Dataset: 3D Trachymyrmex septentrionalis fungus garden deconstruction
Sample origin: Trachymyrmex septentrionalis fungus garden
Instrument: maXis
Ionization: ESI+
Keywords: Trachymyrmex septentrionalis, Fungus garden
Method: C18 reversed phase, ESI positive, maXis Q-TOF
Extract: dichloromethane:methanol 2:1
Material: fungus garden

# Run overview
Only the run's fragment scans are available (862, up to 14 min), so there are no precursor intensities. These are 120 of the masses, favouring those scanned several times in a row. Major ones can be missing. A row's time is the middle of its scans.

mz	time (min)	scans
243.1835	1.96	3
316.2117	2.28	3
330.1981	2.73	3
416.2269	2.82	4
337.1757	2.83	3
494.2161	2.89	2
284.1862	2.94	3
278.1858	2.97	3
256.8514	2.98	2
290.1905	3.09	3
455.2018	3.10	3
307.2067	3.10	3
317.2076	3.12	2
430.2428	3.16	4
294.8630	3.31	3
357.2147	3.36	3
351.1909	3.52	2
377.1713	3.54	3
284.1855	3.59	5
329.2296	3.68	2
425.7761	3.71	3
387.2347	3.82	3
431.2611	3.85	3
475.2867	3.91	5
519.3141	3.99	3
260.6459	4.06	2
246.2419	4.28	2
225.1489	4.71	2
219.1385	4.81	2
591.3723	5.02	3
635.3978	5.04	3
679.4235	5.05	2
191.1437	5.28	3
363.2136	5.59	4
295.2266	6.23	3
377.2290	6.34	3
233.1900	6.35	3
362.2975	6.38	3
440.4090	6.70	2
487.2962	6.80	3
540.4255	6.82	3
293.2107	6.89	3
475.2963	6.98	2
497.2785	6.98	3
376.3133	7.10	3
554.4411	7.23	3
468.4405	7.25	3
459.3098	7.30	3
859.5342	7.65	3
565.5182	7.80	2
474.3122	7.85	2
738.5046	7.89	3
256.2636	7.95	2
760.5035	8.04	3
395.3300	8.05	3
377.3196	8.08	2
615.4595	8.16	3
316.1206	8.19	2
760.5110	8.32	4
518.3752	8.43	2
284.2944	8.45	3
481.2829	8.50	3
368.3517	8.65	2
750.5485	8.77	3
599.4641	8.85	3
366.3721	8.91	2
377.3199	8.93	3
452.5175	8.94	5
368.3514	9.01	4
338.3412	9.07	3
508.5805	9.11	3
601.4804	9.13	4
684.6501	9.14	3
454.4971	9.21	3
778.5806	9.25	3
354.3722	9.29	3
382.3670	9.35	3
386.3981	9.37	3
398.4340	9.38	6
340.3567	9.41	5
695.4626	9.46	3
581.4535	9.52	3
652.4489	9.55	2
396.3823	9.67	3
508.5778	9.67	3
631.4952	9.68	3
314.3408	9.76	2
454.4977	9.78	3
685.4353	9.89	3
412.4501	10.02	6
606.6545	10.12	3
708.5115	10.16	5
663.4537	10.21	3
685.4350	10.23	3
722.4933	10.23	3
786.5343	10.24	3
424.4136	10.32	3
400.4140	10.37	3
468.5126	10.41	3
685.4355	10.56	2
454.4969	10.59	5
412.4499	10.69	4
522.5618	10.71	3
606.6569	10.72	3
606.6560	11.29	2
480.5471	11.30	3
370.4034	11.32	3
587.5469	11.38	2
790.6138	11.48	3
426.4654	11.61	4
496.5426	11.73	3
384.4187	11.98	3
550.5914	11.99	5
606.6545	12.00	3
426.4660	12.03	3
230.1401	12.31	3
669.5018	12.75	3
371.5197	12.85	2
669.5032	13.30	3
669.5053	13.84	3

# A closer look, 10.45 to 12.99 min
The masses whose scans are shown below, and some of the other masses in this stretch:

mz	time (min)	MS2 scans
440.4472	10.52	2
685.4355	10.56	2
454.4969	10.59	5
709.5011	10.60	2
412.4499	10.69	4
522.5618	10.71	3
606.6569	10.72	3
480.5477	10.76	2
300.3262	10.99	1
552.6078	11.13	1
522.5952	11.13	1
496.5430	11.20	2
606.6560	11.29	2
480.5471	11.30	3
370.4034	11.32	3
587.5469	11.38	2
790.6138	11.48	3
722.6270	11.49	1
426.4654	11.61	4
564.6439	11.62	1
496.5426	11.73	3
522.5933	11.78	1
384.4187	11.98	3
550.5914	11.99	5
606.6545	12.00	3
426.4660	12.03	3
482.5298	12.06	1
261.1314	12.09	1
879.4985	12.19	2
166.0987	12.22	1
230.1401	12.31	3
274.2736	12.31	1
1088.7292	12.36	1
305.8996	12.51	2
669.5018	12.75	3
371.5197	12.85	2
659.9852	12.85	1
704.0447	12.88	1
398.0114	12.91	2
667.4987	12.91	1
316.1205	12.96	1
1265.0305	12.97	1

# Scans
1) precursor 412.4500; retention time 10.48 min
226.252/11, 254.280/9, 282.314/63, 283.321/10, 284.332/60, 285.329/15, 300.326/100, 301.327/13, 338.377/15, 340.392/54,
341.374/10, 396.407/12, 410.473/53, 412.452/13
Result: Tentative composition C27H58NO+. A better scan would help confirm this.

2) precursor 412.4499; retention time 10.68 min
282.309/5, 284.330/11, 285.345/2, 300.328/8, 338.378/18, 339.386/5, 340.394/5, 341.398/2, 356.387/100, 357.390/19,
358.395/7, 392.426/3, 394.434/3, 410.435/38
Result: Tentative composition C27H58NO+. A better scan would help confirm this.

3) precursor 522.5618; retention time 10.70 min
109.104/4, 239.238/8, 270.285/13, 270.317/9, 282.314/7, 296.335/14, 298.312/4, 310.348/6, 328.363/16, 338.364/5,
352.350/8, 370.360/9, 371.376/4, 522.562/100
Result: Tentative composition C35H72NO+. A better scan would help confirm this.

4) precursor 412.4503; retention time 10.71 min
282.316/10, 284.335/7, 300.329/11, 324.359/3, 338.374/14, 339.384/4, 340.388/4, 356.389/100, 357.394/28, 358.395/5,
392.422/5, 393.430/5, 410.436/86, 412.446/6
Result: Tentative composition C27H58NO+. A better scan would help confirm this.

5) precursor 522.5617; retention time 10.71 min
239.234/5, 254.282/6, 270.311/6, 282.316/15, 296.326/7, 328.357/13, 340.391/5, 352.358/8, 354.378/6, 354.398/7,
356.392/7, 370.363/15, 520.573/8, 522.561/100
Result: Tentative composition C35H72NO+. A better scan would help confirm this.

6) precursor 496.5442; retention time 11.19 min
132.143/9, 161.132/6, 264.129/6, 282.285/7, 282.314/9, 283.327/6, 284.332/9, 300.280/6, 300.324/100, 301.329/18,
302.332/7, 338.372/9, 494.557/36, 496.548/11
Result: The ion is C33H70NO+. A better scan would help confirm this.

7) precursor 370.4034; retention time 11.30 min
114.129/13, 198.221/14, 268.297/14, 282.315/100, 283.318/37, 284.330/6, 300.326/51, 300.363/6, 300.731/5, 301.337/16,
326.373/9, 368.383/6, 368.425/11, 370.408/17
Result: Tentative composition C24H52NO+. A better scan would help confirm this.
Peak assignments:
114.129 = C7H16N+
198.221 = C13H28N+
282.315 = C19H40N+
284.330 = C19H42N+
300.326 = C19H42NO+
370.408 = C24H52NO+ precursor

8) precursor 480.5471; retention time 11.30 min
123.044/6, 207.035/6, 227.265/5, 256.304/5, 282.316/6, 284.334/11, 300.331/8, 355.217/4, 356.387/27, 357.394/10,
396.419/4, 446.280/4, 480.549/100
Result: Tentative composition C33H70N+. A better scan would help confirm this.

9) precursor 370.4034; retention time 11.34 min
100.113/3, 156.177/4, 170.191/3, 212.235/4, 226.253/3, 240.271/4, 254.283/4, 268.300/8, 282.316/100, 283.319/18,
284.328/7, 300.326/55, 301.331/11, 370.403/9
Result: Tentative composition C24H52NO+. A better scan would help confirm this.
Peak assignments:
268.300 = C18H38N+
282.316 = C19H40N+
300.326 = C19H42NO+
370.403 = C24H52NO+ precursor

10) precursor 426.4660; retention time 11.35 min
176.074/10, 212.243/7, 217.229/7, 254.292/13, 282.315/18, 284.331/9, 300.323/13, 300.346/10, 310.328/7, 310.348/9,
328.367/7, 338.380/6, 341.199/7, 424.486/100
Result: Tentative composition C28H60NO+. A better scan would help confirm this. Some main peaks are unassigned, so the spectrum may be mixed.

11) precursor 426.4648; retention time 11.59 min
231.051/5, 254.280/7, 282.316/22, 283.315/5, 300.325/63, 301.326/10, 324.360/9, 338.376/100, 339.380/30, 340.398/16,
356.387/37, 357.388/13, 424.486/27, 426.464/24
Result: Tentative composition C28H60NO+. A better scan would help confirm this.

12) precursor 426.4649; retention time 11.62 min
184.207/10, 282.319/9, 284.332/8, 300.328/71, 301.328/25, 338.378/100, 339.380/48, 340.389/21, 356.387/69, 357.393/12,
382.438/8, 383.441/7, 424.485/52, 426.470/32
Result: Tentative composition C28H60NO+. A better scan would help confirm this.
Peak assignments:
184.207 = C12H26N+
284.332 = C19H42N+
300.328 = C19H42NO+
338.378 = C23H48N+
356.387 = C23H50NO+
426.470 = C28H60NO+ precursor

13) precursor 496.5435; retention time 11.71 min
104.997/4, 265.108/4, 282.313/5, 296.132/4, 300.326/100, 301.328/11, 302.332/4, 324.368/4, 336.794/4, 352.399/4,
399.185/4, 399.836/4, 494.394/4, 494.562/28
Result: The ion is C33H70NO+. A better scan would help confirm this.
Peak assignments:
300.326 = C19H42NO+

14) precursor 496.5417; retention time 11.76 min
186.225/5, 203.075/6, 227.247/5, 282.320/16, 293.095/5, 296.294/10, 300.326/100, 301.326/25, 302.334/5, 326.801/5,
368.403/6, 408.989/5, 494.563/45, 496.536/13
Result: The ion is C33H70NO+. A better scan would help confirm this.
Peak assignments:
300.326 = C19H42NO+

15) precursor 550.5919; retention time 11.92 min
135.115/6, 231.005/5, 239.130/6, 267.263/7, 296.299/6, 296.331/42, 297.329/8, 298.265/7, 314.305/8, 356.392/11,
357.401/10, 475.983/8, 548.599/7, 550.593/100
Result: Tentative composition C37H76NO+.

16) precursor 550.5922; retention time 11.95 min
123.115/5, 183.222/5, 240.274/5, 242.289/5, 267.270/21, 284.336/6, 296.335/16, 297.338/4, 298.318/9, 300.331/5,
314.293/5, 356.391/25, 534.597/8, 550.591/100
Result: Tentative composition C37H76NO+.

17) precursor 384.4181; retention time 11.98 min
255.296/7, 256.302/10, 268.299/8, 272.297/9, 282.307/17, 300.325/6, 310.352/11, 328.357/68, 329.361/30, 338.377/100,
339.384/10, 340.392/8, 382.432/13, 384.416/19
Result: The ion is C25H54NO+. A better scan would help confirm this.

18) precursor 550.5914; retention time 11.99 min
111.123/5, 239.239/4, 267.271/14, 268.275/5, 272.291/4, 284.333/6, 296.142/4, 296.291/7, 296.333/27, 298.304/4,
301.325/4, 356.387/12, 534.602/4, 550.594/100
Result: Tentative composition C37H76NO+. A better scan would help confirm this.

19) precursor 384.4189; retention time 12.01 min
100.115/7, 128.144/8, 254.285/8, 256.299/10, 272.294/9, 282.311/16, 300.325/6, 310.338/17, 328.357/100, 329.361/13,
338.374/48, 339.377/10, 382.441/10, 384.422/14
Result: The ion is C25H54NO+. A better scan would help confirm this.

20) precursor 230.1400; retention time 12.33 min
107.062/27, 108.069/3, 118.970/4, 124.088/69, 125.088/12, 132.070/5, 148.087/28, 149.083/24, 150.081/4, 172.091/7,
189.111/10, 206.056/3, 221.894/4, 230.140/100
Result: The ion is C12H16N5+. Likely class: Diazines.
Peak assignments:
107.062 = C6H7N2+
124.088 = C6H10N3+
148.087 = C8H10N3+
149.083 = C7H9N4+
230.140 = C12H16N5+ precursor

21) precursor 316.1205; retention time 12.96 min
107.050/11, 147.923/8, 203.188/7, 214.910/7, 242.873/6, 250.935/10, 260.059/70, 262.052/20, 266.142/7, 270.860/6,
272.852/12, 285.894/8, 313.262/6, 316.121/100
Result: C17H18ClN3O, seen as [M+H]+; assigned to Bumetrizole, Cc1cc(-n2nc3ccc(Cl)cc3n2)c(O)c(C(C)(C)C)c1. Likely class: Azoles.
Possible structures for C17H18ClN3O [M+H]+ (probability):
Bumetrizole, Cc1cc(-n2nc3ccc(Cl)cc3n2)c(O)c(C(C)(C)C)c1: 95%
something else: 5%
Peak assignments:
107.050 = C7H7O+
260.059 = C13H11ClN3O+ from *c1cc(C)cc(-n2nc3ccc(Cl)cc3n2)c1O
266.142 = C17H18N2O+•
316.121 = C17H19ClN3O+ precursor

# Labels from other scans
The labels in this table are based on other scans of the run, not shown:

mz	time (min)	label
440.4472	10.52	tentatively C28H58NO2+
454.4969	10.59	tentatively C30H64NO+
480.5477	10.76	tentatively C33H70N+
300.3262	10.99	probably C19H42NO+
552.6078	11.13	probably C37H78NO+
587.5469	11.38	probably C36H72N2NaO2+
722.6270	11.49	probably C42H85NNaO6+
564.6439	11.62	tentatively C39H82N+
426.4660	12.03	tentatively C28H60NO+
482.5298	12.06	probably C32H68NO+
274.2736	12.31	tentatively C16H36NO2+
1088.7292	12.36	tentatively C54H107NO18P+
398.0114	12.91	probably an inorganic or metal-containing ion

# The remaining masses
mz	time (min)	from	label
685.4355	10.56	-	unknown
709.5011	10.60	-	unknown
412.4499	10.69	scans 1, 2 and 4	tentatively C27H58NO+
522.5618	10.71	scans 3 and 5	tentatively C35H72NO+
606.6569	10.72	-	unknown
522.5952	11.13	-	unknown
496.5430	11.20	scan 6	probably C33H70NO+
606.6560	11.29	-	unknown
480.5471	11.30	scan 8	tentatively C33H70N+
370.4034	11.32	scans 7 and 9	tentatively C24H52NO+
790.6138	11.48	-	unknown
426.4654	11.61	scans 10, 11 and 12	tentatively C28H60NO+ (the spectrum may be mixed)
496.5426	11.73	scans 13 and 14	probably C33H70NO+
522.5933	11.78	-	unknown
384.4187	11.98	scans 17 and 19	probably C25H54NO+
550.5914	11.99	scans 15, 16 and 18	tentatively C37H76NO+
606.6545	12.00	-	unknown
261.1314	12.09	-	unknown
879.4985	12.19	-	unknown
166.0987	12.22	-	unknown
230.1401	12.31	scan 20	C12H16N5+
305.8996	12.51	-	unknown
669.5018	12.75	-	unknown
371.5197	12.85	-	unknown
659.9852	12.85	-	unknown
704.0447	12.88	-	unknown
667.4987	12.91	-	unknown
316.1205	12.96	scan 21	Bumetrizole, C17H18ClN3O [M+H]+, usually a lab contaminant
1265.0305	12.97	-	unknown